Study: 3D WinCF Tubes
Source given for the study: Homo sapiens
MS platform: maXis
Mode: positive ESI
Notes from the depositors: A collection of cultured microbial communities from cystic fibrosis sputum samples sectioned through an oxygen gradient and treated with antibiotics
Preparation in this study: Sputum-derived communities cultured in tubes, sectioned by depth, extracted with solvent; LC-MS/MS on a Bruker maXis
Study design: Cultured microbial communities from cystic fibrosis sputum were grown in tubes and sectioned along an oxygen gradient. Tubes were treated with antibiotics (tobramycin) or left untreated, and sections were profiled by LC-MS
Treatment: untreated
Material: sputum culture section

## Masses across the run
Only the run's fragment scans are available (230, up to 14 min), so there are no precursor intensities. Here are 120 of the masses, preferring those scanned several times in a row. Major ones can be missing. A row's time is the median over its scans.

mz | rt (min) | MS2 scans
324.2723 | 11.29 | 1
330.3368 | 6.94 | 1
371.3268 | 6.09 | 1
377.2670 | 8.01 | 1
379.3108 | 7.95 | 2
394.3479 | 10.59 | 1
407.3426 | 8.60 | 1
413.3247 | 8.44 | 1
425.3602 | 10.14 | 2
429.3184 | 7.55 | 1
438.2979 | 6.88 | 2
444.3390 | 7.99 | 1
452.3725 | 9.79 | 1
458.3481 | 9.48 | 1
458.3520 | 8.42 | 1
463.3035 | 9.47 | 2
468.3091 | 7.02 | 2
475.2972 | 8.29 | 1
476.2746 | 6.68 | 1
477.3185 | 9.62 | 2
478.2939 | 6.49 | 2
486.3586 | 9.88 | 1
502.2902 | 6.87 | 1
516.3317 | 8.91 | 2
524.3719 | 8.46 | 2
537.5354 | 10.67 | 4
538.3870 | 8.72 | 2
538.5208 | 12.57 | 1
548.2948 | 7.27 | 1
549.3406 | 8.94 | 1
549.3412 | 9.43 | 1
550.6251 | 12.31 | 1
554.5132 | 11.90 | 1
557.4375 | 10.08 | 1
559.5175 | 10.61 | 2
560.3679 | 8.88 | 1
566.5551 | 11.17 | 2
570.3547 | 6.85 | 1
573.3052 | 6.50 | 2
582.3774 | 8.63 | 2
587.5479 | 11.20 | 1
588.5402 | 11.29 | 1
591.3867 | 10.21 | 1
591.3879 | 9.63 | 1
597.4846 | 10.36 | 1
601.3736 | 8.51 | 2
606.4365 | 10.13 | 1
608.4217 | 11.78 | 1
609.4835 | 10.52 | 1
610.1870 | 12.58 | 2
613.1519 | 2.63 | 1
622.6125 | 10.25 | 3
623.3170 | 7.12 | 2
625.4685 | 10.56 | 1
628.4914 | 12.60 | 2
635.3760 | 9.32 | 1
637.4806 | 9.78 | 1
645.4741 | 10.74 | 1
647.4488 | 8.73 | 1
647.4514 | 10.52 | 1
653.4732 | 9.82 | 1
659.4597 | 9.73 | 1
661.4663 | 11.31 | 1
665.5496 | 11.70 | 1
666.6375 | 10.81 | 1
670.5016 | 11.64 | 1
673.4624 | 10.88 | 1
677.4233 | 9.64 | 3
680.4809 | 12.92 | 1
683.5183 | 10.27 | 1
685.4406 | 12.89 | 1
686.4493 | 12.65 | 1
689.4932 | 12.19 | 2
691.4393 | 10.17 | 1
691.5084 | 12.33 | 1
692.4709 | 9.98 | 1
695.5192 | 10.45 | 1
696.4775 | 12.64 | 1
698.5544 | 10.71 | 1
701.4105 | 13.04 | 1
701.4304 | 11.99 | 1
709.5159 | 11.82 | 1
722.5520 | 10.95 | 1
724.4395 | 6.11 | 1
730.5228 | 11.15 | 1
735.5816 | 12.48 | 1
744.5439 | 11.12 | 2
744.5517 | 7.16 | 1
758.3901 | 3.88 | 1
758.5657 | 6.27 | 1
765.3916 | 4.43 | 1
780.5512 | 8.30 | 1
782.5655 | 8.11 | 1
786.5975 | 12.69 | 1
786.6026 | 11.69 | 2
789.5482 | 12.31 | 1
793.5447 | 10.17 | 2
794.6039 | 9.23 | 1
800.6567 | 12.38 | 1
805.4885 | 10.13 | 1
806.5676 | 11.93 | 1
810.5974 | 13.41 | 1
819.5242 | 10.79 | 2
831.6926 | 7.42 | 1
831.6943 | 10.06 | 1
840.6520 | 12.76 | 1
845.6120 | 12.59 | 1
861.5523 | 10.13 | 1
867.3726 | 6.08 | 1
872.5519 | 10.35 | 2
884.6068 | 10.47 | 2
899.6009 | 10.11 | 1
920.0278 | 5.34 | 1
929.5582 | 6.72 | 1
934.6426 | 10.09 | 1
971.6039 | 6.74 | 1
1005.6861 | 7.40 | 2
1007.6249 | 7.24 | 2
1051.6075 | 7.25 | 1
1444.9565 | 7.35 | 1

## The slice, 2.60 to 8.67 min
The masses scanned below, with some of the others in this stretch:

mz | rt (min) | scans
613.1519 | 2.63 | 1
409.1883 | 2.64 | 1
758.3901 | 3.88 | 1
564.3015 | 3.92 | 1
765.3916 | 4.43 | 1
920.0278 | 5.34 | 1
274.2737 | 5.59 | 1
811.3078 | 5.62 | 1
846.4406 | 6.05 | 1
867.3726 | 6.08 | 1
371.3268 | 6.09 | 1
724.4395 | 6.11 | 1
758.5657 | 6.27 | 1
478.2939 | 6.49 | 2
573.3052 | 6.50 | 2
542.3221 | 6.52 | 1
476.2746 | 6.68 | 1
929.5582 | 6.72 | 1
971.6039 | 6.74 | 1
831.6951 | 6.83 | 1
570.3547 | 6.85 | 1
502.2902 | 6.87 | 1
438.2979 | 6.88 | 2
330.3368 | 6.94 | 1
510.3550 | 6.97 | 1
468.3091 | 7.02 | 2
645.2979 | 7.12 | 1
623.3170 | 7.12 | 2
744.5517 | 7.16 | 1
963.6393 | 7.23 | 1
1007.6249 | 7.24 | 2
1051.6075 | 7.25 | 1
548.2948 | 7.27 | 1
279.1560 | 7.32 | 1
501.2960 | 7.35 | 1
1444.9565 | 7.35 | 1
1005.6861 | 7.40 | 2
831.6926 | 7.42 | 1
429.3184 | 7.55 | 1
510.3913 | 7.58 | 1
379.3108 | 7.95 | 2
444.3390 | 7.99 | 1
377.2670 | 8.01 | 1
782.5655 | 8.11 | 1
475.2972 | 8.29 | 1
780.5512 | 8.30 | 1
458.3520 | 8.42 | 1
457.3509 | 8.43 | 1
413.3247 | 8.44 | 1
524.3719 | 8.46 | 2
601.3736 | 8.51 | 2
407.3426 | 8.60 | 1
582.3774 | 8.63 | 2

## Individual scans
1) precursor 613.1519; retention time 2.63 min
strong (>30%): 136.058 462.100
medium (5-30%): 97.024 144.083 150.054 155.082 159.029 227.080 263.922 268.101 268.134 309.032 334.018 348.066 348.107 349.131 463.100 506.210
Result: Ion formula probably C20H26N10O11P+.
Candidates for C20H25N10O11P [M+H]+, with the chance of each: Nc1nc2c(ncn2C2OC(COP(=O)(O)OC3C(CO)OC(n4cnc5c(N)ncnc54)C3O)C(O)C2O)c(=O)[nH]1 (27%) | Nc1nc2c(ncn2C2OC(CO)C(O)C2OP(=O)(O)OCC2OC(n3cnc4c(N)ncnc43)C(O)C2O)c(=O)[nH]1 (12%) | Nc1nc2c(ncn2C2OC(CO)C(OP(=O)(O)OCC3OC(n4cnc5c(N)ncnc54)C(O)C3O)C2O)c(=O)[nH]1 (7%) | none of these (54%)

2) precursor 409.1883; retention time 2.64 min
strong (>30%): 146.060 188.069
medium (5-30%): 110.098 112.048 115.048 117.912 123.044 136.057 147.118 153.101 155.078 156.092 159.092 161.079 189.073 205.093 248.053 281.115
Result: Ion C22H25N4O4+, likely [M+H]+ of C22H24N4O4; structure open. A better scan would help confirm this.
Annotated peaks: 281.115 = C18H17O3+ | 205.093 = C6H13N4O4+ | 159.092 = C10H11N2+ | 153.101 = C8H13N2O+ | 147.118 = C11H15+ | 146.060 = C9H8NO+ | 123.044 = C7H7O2+

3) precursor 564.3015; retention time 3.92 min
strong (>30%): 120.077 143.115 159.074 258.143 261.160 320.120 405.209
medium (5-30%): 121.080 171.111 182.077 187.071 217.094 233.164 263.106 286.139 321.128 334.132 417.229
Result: Ion formula probably C27H42N5O8+.
Annotated peaks: 334.132 = C11H20N5O7+ | 321.128 = C12H21N2O8+ | 286.139 = C12H20N3O5+ | 263.106 = C18H15O2+ | 261.160 = C15H21N2O2+ | 258.143 = C11H20N3O4+ | 233.164 = C14H21N2O+ | 187.071 = C7H11N2O4+ | 182.077 = C4H12N3O5+ | 120.077 = C3H10N3O2+

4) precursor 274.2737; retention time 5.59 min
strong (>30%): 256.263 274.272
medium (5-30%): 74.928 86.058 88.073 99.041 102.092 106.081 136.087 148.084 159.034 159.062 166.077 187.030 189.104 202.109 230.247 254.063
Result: Ion formula C16H36NO2+; adduct and structure open.

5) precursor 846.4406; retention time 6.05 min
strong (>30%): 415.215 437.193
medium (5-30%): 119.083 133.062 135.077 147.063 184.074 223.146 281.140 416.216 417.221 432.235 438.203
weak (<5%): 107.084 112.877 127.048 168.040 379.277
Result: Ion formula probably C48H64NO12+. This ion alone may not settle the call.
Annotated peaks: 438.203 = C29H28NO3+ | 437.193 = C26H29O6+ | 432.235 = C24H34NO6+ | 415.215 = C17H35O11+ | 223.146 = C17H19+ | 107.084 = C8H11+

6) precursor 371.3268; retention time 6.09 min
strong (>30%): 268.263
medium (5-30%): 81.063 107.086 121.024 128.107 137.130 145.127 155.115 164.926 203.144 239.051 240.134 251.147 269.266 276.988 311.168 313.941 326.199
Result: Ion formula probably C21H43N2O3+.
Annotated peaks: 268.263 = C17H34NO+ | 203.144 = C14H19O+ | 128.107 = C7H14NO+ | 107.086 = C8H11+

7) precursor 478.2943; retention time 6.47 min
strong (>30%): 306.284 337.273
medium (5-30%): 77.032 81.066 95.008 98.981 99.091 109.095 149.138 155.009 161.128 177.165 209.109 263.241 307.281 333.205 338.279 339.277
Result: Ion formula C23H45NO7P+; adduct and structure open.

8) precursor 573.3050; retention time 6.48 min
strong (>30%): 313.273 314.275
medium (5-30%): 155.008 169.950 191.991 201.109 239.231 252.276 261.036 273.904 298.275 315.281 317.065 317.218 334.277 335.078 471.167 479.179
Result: A weak lead: LPI 16:0, C25H49O12P, [M+H]+.
Annotated peaks: 317.065 = C9H18O10P+ | 313.273 = C19H37O3+ | 261.036 = C6H14O9P+

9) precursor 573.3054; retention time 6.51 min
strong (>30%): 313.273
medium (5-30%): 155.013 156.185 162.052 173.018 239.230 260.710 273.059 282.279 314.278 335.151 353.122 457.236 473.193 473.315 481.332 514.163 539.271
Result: Ion formula probably C25H50O12P+. A better scan would help confirm this.

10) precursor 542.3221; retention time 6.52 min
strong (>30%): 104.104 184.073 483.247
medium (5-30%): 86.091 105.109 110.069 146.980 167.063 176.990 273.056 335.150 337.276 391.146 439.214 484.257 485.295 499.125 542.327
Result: Probably LPC 20:5, C28H48NO7P, as [M+H]+.
Annotated peaks: 542.327 = precursor | 483.247 = C25H40O7P+ (C3H9N lost)

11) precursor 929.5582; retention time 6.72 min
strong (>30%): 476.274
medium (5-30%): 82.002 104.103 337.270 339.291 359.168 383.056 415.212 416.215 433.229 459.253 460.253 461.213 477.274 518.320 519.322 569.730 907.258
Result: Ion formula probably C42H88N2NaO14P2+. This ion alone may not settle the call.

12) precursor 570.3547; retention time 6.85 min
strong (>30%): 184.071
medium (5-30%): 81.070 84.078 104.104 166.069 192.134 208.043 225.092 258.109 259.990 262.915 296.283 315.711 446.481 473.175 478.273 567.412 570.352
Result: Ion formula probably C30H53NO7P+.

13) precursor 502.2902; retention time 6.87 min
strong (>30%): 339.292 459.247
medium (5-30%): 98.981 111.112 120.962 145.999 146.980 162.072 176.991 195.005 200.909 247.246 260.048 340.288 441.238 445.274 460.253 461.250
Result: Ion C23H46NNaO7P+, likely [M+Na]+ of C23H46NO7P; structure open.
Annotated peaks: 459.247 = C21H41NaO7P+ (C2H5N lost) | 445.274 = C23H42O6P+ | 441.238 = C21H39NaO6P+ (C2H7NO lost) | 176.991 = C3H7NaO5P+ | 146.980 = C2H5NaO4P+ | 145.999 = C4H5NO3P+

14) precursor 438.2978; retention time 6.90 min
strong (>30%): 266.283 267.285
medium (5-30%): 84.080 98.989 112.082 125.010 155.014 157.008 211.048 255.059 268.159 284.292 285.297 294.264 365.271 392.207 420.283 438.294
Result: A weak lead: LPE O-16:1, C21H44NO6P, [M+H]+.
Annotated peaks: 438.294 = precursor | 420.283 = C21H43NO5P+ (H2O lost) | 284.292 = C18H38NO+ | 266.283 = C18H36N+ | 84.080 = C5H10N+

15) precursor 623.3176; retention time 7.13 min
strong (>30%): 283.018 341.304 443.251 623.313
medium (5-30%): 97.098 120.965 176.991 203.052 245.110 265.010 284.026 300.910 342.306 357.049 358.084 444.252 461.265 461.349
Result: A weak lead: LPI 18:0, C27H53O12P, [M+Na]+.
Annotated peaks: 623.313 = precursor | 461.349 = C25H49O7+ | 443.251 = C21H41NaO6P+ | 341.304 = C21H41O3+ | 203.052 = C6H12NaO6+ | 176.991 = C3H7NaO5P+

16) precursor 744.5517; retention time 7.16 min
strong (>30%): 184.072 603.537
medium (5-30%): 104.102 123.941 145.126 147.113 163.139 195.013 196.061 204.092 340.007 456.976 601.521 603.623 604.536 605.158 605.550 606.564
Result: Ion formula probably C41H79NO8P+.
Annotated peaks: 605.550 = C39H73O4+ | 604.536 = C35H75NO4P+ | 603.537 = C39H71O4+ | 601.521 = C39H69O4+ | 196.061 = C9H10NO4+

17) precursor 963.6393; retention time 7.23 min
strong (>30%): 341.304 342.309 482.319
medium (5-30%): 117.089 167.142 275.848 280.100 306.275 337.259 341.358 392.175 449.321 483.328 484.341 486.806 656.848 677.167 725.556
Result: Ion formula probably C46H97N2O14P2+. A better scan would help confirm this.
Annotated peaks: 341.304 = C21H41O3+ | 167.142 = C11H19O+ | 117.089 = C6H13O2+

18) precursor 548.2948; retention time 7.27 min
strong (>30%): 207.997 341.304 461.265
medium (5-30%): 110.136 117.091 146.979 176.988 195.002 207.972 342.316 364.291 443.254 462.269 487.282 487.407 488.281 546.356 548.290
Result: Probably LPS 18:0, C24H48NO9P, as [M+Na]+.
Annotated peaks: 548.290 = precursor | 341.304 = C21H41O3+ | 207.997 = C3H8NNaO6P+ | 195.002 = C3H9NaO6P+ | 117.091 = C6H13O2+

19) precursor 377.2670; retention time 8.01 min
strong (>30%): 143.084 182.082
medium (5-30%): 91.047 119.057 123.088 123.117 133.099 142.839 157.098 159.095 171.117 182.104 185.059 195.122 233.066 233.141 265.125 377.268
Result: Fragments with one fitting formula: 171.117 C13H15+, 123.117 C9H15+.

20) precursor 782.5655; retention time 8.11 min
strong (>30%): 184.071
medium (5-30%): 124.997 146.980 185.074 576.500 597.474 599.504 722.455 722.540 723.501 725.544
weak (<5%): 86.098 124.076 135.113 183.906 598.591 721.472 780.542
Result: Ion formula probably C44H81NO8P+.
Annotated peaks: 725.544 = C42H78O7P+ (C2H3NO lost) | 722.540 = C42H77NO6P+ (C2H4O2 lost) | 599.504 = C39H67O4+ | 598.591 = C41H76NO+ | 576.500 = C36H66NO4+ | 124.076 = C7H10NO+

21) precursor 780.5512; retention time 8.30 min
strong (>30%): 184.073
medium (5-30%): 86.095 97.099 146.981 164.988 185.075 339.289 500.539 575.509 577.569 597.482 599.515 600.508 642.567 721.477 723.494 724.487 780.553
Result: Probably PC 36:5, C44H78NO8P, as [M+H]+.
Annotated peaks: 780.553 = precursor | 724.487 = C40H71NO8P+ (C4H8 lost) | 723.494 = C41H72O8P+ (C3H7N lost) | 721.477 = C41H70O8P+ (C3H9N lost) | 577.569 = C42H73+ | 339.289 = C21H39O3+ | 86.095 = C5H12N+

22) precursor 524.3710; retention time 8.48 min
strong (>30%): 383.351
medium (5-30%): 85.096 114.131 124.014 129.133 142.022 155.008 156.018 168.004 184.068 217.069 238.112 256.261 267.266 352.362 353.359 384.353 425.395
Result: Ion formula probably C26H55NO7P+.
Annotated peaks: 383.351 = C24H47O3+ | 267.266 = C18H35O+ | 256.261 = C16H34NO+ | 168.004 = C3H7NO5P+ | 124.014 = C2H7NO3P+

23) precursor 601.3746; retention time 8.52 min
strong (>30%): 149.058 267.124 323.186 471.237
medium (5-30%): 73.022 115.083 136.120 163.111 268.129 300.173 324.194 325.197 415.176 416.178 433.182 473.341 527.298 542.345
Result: Ion C35H53O8+, likely [M+H]+ of C35H52O8; structure open. Class: Benzene and substituted derivatives. A better scan would help confirm this.
Annotated peaks: 527.298 = C31H43O7+ (C4H10O lost) | 473.341 = C33H45O2+ | 471.237 = C27H35O7+ | 433.182 = C23H29O8+ | 415.176 = C23H27O7+ | 323.186 = C18H27O5+ | 267.124 = C14H19O5+ | 163.111 = C11H15O+ | 149.058 = C9H9O2+

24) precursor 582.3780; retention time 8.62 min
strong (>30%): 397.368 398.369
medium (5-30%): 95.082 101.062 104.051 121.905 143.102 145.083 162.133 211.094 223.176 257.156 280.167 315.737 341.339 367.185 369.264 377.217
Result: A weak lead: PS O-22:0, C28H56NO9P, [M+H]+.
Annotated peaks: 397.368 = C25H49O3+ | 369.264 = C21H37O5+ | 367.185 = C16H32O7P+ | 341.339 = C22H45O2+ | 211.094 = C11H15O4+

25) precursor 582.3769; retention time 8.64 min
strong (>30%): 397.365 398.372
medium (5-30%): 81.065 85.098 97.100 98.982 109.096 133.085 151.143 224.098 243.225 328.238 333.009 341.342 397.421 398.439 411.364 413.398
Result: A weak lead: LPS 22:0, C28H56NO9P, [M+H]+.
Annotated peaks: 413.398 = C26H53O3+ | 397.365 = C25H49O3+ | 341.342 = C22H45O2+ | 133.085 = C6H13O3+ | 97.100 = C7H13+

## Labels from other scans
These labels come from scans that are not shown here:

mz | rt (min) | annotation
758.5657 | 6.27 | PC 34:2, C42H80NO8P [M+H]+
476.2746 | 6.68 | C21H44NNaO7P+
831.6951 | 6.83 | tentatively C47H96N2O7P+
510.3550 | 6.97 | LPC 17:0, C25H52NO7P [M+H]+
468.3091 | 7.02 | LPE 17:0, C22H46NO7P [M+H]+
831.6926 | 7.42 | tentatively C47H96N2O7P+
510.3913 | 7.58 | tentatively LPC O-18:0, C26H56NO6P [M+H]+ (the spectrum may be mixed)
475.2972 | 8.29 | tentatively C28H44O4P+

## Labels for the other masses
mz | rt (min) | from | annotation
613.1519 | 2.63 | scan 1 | tentatively C20H26N10O11P+
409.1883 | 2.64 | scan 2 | probably C22H24N4O4 [M+H]+
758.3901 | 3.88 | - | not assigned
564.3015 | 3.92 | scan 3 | tentatively C27H42N5O8+
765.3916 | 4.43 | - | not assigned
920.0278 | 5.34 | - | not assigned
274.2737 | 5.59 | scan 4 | probably C16H36NO2+
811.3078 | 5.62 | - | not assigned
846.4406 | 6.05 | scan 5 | tentatively C48H64NO12+
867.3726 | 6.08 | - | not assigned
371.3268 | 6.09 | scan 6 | tentatively C21H43N2O3+
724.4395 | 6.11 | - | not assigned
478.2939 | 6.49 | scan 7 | probably C23H45NO7P+
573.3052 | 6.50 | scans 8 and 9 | tentatively LPI 16:0, C25H49O12P [M+H]+
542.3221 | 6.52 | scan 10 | likely LPC 20:5, C28H48NO7P [M+H]+
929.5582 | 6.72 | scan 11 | tentatively C42H88N2NaO14P2+
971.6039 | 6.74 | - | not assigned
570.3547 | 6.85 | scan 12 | tentatively C30H53NO7P+
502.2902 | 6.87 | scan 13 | probably C23H46NO7P [M+Na]+
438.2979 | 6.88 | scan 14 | tentatively LPE O-16:1, C21H44NO6P [M+H]+
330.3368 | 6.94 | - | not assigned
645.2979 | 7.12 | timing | probably [M+2Na-H]+ of the molecule that gives 623.3170 (tentatively LPI 18:0)
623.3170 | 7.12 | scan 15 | tentatively LPI 18:0, C27H53O12P [M+Na]+
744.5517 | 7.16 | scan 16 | tentatively C41H79NO8P+
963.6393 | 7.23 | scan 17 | tentatively C46H97N2O14P2+
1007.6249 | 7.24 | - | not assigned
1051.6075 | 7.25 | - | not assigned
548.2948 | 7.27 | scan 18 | likely LPS 18:0, C24H48NO9P [M+Na]+
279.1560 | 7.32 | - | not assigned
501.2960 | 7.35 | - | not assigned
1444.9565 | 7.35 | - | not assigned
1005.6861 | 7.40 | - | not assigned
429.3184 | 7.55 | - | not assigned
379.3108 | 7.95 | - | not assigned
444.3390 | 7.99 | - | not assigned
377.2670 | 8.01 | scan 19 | not assigned
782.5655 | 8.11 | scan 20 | tentatively C44H81NO8P+
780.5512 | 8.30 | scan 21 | likely PC 36:5, C44H78NO8P [M+H]+
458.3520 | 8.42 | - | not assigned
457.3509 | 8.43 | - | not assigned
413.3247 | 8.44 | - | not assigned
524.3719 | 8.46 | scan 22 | tentatively C26H55NO7P+
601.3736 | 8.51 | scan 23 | probably C35H52O8 [M+H]+
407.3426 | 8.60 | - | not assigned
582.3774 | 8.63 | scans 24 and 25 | tentatively PS O-22:0, C28H56NO9P [M+H]+

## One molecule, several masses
- At 7.12 min, 2 masses probably come from one molecule, tentatively LPI 18:0 (C27H53O12P): 623.3170 [M+Na]+ and 645.2979 [M+2Na-H]+.